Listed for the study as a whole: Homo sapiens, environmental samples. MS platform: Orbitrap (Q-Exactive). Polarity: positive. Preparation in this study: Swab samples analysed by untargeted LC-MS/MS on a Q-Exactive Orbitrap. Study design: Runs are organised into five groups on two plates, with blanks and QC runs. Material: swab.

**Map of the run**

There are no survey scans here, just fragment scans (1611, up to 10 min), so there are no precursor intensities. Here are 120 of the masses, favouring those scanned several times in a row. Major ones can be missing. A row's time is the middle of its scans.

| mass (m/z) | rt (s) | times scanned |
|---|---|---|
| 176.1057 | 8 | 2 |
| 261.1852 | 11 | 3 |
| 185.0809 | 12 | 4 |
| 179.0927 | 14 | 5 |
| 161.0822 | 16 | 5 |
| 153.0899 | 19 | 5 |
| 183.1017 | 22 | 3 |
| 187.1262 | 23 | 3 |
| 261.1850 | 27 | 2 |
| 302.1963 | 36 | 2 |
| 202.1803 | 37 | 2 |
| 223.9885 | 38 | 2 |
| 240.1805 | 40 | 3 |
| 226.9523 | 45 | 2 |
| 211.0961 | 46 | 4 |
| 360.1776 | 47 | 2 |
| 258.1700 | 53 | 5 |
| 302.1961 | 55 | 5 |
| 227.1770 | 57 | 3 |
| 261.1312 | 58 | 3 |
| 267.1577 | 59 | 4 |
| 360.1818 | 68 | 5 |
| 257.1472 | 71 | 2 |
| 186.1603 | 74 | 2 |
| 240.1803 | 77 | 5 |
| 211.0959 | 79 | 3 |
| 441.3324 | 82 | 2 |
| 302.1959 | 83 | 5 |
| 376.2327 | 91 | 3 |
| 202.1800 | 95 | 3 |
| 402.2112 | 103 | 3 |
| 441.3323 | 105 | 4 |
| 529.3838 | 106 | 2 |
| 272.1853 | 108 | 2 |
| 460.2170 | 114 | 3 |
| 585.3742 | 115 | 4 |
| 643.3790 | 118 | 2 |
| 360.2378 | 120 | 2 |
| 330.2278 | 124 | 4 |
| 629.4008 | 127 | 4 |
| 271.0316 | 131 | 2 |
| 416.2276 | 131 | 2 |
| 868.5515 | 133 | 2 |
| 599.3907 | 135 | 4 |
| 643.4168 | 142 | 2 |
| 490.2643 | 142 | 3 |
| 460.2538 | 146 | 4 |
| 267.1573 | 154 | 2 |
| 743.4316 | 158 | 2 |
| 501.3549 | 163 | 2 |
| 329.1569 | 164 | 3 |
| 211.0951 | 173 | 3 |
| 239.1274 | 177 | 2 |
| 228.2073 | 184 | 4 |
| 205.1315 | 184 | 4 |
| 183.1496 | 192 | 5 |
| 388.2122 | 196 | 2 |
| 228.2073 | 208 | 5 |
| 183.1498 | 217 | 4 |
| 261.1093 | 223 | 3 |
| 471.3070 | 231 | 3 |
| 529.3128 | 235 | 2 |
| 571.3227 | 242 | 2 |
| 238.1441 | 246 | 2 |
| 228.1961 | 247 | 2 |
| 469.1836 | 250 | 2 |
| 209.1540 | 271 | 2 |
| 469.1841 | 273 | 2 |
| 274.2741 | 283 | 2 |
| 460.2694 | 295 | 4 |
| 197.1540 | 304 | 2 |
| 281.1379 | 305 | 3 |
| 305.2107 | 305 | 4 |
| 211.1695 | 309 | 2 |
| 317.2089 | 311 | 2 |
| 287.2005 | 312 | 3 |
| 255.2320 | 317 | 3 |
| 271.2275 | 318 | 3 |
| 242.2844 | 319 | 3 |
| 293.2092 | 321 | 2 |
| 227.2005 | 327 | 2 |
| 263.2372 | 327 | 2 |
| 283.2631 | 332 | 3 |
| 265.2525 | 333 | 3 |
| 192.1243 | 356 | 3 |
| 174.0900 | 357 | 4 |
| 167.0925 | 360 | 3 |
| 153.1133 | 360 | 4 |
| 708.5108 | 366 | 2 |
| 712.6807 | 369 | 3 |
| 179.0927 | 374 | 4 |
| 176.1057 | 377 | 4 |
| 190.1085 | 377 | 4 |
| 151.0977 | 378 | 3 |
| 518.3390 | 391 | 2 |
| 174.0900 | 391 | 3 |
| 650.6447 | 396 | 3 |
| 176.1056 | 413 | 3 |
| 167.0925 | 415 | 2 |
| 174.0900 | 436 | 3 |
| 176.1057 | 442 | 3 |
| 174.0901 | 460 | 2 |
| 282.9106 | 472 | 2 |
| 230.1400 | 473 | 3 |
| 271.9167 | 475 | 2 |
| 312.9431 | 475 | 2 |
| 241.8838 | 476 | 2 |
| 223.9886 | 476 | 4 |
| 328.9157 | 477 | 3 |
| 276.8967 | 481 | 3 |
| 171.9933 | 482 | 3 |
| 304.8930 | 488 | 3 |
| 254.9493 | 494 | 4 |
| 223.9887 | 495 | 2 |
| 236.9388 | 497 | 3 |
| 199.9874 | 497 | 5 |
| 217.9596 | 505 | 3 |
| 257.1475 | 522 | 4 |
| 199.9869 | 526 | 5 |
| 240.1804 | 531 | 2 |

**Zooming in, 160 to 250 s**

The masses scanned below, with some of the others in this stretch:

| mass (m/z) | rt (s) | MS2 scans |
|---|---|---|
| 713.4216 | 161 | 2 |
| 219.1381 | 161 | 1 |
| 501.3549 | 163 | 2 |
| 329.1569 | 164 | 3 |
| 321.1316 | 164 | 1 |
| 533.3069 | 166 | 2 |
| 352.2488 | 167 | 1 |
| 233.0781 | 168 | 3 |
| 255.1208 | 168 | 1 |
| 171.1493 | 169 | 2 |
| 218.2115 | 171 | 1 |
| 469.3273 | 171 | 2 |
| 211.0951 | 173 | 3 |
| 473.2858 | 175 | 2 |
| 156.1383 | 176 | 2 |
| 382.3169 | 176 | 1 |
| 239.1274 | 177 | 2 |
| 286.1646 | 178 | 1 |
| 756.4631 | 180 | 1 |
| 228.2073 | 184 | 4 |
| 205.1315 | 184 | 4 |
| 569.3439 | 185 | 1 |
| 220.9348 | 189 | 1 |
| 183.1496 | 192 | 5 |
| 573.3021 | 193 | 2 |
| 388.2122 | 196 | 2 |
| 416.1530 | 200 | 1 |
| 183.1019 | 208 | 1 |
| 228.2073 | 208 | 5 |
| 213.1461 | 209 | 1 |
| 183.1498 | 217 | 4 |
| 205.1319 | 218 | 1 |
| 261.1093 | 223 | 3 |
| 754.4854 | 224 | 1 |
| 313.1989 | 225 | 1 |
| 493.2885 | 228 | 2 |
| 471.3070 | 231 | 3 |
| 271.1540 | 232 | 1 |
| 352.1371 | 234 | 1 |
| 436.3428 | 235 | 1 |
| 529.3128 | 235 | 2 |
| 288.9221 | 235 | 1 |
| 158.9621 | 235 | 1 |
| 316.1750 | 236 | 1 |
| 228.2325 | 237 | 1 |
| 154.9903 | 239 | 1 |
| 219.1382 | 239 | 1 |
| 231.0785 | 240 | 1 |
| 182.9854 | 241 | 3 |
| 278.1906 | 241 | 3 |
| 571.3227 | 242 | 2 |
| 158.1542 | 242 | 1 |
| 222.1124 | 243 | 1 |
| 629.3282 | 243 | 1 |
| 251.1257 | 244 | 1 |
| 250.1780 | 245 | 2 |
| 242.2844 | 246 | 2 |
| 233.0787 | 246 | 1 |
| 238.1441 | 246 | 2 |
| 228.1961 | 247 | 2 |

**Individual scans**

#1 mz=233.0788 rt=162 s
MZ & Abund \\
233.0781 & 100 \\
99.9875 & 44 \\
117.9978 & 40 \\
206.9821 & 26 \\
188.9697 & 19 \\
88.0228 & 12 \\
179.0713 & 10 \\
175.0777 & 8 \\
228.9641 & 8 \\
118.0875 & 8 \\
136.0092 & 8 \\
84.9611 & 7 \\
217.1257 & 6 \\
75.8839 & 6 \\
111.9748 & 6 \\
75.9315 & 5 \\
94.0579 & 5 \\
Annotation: Ion formula C11H14NaO4+; adduct and structure open. This ion alone may not settle the call. Some main peaks are unassigned, so the spectrum may be mixed.

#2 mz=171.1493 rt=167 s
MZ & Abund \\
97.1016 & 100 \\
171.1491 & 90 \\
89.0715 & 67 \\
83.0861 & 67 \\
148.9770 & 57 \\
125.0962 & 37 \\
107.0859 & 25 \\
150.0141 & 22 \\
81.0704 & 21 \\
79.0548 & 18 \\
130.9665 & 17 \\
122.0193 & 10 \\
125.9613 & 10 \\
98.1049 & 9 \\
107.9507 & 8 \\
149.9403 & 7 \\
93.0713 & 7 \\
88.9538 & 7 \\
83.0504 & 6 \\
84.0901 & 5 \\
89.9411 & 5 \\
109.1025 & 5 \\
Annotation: C9H19N2O+; most likely C9H18N2O as [M+H]+. No structure assigned.
Candidates for C9H18N2O [M+H]+, with the chance of each:
1-Cyclohexyl-3-ethylurea, CCNC(=O)NC1CCCCC1 (0.12)
other (0.88)

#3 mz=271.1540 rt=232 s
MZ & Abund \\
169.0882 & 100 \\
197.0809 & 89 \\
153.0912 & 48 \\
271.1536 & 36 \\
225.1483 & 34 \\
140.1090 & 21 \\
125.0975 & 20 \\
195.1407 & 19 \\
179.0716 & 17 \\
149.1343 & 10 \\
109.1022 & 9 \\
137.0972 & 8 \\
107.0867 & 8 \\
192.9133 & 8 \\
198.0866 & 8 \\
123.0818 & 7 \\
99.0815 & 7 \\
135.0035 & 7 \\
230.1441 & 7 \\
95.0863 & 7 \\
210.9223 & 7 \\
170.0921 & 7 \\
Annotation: C14H23O5+; most likely C14H22O5 as [M+H]+. No structure assigned.

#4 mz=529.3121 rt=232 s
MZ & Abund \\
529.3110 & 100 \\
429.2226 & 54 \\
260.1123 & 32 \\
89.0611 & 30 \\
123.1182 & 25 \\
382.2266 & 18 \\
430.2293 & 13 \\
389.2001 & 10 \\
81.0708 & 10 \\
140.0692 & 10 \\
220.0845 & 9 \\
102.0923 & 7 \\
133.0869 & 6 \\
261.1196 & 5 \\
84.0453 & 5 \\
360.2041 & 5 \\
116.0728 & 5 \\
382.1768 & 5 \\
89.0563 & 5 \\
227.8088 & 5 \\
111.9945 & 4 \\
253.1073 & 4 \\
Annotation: Low-mass fragments fit 133.0869 C6H13O3+, 102.0923 C5H12NO+, 84.0453 C4H6NO+, 81.0708 C6H9+.

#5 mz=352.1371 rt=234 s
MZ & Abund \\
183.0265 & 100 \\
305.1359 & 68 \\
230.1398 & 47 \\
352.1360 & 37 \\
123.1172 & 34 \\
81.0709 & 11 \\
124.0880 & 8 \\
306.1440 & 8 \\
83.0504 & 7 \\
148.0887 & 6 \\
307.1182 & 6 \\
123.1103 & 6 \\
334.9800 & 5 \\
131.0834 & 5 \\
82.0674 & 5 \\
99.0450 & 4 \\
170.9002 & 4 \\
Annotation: Tentative formulas, best first: C15H23NNaO7+ 0.26. Low-mass fragments fit 123.1172 C9H15+.

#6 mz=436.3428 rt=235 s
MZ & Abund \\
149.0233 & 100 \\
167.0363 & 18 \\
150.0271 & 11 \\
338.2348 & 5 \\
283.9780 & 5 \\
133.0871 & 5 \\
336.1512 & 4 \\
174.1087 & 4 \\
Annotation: C26H46NO4+; most likely C26H42O4 as [M+NH4]+. No structure assigned. Class: Benzene and substituted derivatives.
Candidates for C26H42O4 [M+NH4]+, with the chance of each:
Dinonyl phthalate, CCCCCCCCCOC(=O)c1ccccc1C(=O)OCCCCCCCCC (0.10)
dinonan-2-yl benzene-1,3-dicarboxylate, CCCCCCCC(C)OC(=O)c1cccc(C(=O)OC(C)CCCCCCC)c1 (0.03)
Di(2,6-dimethyl-4-heptyl) phthalate, CC(C)CC(CC(C)C)OC(=O)c1ccccc1C(=O)OC(CC(C)C)CC(C)C (0.03)
other (0.84)

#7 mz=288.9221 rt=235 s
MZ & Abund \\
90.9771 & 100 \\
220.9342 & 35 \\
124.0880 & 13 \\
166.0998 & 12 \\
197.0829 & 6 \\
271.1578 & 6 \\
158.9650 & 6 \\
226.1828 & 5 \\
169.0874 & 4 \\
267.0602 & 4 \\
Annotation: Reads as inorganic or metal-containing ion.

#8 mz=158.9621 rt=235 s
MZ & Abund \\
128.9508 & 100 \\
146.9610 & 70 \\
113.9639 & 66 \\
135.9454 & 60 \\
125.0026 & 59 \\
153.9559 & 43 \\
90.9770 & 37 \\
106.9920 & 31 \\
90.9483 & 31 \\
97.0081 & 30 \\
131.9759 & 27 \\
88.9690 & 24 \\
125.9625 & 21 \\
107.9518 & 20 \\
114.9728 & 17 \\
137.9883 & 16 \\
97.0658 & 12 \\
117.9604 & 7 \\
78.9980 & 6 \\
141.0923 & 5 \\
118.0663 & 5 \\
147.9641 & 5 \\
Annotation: Reads as salt cluster ion.

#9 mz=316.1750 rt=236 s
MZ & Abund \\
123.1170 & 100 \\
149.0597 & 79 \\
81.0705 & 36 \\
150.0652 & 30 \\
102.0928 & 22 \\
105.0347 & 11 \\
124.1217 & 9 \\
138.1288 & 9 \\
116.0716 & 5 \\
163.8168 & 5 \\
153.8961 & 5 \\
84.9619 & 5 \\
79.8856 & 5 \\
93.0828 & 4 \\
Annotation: Ion formula probably C15H26NO6+. This ion alone may not settle the call.

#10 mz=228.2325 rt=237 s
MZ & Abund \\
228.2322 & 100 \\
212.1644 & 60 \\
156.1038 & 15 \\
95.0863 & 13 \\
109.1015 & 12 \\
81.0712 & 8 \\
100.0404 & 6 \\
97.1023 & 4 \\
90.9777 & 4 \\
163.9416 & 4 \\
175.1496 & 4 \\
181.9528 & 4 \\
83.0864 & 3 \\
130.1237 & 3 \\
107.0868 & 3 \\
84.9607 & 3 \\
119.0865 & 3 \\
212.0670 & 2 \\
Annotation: Ion formula probably C14H30NO+.

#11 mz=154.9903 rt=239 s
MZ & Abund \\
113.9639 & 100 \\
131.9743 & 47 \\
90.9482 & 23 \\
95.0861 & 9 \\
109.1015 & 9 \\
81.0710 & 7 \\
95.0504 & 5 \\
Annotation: Likely iron adduct ion: FeC4H7N2O+.

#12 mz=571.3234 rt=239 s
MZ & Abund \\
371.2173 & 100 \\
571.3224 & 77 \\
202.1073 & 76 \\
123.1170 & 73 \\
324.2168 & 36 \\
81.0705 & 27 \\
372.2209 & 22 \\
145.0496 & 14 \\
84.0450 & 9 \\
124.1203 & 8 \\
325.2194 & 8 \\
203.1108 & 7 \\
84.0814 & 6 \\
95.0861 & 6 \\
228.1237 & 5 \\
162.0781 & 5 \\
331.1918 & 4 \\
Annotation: Low-mass fragments fit 123.1170 C9H15+, 95.0861 C7H11+, 84.0814 C5H10N+, 84.0450 C4H6NO+, 81.0705 C6H9+.

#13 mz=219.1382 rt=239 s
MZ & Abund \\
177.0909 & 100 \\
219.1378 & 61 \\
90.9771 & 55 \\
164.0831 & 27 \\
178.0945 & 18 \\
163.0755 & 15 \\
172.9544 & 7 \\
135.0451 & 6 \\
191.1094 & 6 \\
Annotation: C14H19O2+; most likely C14H18O2 as [M+H]+. No structure assigned.
Candidates for C14H18O2 [M+H]+, with the chance of each:
2,2,7,7-tetramethyl-3,6-dihydrofuro[3,2-g][1]benzofuran, CC1(C)Cc2ccc3c(c2O1)OC(C)(C)C3 (0.22)
2,2-dimethyl-7-(2-methylprop-2-enoxy)-3H-1-benzofuran, C=C(C)COc1cccc2c1OC(C)(C)C2 (0.16)
3,8-dimethyl-2,3,4,7,8,9-hexahydropyrano[2,3-g]chromene, CC1COc2cc3c(cc2C1)OCC(C)C3 (0.06)
other (0.56)

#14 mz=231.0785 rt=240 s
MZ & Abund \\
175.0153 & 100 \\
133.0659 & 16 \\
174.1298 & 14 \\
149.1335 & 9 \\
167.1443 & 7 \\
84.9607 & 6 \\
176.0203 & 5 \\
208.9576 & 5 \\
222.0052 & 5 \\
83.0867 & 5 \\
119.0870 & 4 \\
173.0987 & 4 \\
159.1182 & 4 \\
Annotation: Ion formula probably C12H16KO2+. This ion alone may not settle the call.

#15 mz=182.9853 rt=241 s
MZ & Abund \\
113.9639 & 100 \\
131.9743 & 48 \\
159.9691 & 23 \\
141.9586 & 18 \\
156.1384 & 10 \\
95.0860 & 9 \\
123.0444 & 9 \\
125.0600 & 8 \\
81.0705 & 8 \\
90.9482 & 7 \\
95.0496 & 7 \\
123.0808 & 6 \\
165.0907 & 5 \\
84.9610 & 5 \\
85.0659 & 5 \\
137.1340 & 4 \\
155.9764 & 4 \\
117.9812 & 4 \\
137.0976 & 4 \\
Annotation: Reads as inorganic or metal-containing ion.

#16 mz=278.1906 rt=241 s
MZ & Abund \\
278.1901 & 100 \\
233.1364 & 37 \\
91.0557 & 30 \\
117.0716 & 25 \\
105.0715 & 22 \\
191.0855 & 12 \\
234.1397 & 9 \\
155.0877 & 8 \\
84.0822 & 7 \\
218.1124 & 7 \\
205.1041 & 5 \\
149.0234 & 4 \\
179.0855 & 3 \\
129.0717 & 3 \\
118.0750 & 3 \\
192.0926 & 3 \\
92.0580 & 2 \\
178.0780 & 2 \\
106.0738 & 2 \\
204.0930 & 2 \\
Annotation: Ion formula C20H24N+; adduct and structure open. This scan alone may not settle the call. Some main peaks are unassigned, so the spectrum may be mixed.

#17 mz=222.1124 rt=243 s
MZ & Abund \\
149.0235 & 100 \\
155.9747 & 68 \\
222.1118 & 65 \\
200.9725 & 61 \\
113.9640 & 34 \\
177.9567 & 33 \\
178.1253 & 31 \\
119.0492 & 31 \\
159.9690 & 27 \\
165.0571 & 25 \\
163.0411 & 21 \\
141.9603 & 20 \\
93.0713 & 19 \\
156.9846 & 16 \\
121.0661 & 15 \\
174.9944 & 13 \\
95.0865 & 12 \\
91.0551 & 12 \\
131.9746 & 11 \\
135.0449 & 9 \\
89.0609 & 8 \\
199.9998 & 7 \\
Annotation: Ion formula probably C12H16NO3+. This scan alone may not settle the call.

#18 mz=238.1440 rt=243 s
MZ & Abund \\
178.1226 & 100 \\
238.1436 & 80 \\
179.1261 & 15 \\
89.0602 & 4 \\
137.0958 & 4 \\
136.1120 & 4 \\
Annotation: C13H20NO3+; most likely C13H19NO3 as [M+H]+. No structure assigned.

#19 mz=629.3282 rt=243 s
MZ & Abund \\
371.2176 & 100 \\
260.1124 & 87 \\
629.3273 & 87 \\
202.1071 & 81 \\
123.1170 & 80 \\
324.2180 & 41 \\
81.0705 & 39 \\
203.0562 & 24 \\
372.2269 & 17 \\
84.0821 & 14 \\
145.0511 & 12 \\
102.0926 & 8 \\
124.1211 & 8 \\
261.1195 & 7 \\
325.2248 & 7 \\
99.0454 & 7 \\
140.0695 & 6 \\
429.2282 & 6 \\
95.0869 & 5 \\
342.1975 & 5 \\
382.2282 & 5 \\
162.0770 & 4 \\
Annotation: Low-mass fragments fit 123.1170 C9H15+, 81.0705 C6H9+.

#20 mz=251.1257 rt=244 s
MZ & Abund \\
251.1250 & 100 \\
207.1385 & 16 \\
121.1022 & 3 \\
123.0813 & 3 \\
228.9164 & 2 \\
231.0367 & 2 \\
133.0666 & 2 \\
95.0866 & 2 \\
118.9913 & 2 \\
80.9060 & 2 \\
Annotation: Ion formula C12H20NaO4+; adduct and structure open. This ion alone may not settle the call.

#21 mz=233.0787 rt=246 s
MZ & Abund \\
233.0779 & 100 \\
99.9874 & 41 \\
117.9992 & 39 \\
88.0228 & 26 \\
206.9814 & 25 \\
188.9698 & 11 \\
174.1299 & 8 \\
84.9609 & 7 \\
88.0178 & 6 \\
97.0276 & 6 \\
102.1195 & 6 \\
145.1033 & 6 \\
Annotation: Ion formula probably C11H14NaO4+. This ion alone may not settle the call. Some main peaks are unassigned, so the spectrum may be mixed.

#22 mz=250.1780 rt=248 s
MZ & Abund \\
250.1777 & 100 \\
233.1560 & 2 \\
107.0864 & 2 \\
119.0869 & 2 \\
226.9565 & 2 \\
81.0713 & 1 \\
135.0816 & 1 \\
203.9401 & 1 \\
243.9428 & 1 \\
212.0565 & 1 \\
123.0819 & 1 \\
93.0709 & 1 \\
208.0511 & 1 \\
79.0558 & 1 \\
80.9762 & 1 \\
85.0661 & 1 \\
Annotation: Ion formula C13H25NNaO2+; adduct and structure open. This ion alone may not settle the call.

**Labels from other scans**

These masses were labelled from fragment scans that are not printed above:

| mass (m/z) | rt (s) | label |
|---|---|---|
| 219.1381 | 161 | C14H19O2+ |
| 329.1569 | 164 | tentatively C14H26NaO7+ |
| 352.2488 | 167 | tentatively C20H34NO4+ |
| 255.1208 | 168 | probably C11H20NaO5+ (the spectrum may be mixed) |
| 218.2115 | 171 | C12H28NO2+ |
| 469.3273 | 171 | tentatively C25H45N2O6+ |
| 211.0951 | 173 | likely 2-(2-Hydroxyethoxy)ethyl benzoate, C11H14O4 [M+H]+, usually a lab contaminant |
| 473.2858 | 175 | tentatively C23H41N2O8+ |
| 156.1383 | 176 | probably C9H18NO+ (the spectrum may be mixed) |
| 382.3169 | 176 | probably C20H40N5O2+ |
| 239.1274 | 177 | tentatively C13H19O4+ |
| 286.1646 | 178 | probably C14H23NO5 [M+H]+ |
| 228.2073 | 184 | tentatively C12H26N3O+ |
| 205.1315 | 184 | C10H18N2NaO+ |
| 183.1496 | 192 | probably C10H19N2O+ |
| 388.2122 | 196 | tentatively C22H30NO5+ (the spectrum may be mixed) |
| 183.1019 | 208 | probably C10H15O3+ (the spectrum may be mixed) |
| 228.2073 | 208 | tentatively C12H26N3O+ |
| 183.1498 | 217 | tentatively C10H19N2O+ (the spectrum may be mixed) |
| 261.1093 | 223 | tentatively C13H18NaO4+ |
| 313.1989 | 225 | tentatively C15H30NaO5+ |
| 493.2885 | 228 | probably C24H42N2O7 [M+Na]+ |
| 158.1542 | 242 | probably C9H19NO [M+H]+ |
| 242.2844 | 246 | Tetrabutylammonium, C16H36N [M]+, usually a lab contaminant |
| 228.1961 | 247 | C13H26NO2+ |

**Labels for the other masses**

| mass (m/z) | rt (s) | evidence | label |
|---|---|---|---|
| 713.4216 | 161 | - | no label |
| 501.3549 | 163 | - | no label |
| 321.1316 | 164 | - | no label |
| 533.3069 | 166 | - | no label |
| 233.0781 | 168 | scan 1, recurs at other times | probably C11H14NaO4+ (the spectrum may be mixed) (perhaps background, or a peak's tail) |
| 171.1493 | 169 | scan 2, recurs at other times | probably C9H18N2O [M+H]+ (perhaps background, or a peak's tail) |
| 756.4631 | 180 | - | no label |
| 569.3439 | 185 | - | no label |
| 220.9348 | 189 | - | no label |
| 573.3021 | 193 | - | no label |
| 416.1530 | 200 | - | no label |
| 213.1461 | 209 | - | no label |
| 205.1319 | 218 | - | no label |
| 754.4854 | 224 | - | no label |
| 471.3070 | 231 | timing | probably [M+H]+ of the molecule that gives 493.2885 (C24H42N2O7) |
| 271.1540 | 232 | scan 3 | probably C14H22O5 [M+H]+ |
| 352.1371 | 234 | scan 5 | no label |
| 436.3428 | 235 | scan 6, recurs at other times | probably C26H42O4 [M+NH4]+ (perhaps background, or a peak's tail) |
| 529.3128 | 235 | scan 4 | no label |
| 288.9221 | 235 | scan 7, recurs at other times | probably an inorganic or metal-containing ion (perhaps background, or a peak's tail) |
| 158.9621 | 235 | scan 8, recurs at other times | probably a salt cluster ion (perhaps background, or a peak's tail) |
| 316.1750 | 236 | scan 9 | tentatively C15H26NO6+ |
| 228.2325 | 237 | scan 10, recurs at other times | tentatively C14H30NO+ (perhaps background, or a peak's tail) |
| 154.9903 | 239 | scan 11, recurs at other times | probably an iron adduct ion (perhaps background, or a peak's tail) |
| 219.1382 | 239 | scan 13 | probably C14H18O2 [M+H]+ |
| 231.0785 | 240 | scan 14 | tentatively C12H16KO2+ |
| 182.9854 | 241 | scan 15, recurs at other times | probably an inorganic or metal-containing ion (perhaps background, or a peak's tail) |
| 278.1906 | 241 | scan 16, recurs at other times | probably C20H24N+ (the spectrum may be mixed) (perhaps background, or a peak's tail) |
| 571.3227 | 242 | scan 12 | no label |
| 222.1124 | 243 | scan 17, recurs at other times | tentatively C12H16NO3+ (perhaps background, or a peak's tail) |
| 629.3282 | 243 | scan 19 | no label |
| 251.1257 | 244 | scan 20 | probably C12H20NaO4+ |
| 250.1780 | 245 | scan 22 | probably C13H25NNaO2+ |
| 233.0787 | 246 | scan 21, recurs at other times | tentatively C11H14NaO4+ (the spectrum may be mixed) (perhaps background, or a peak's tail) |
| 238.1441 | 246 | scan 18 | probably C13H19NO3 [M+H]+ |

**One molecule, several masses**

- At 228 s, 2 masses probably come from one molecule, C24H42N2O7: 493.2885 [M+Na]+ and 471.3070 [M+H]+.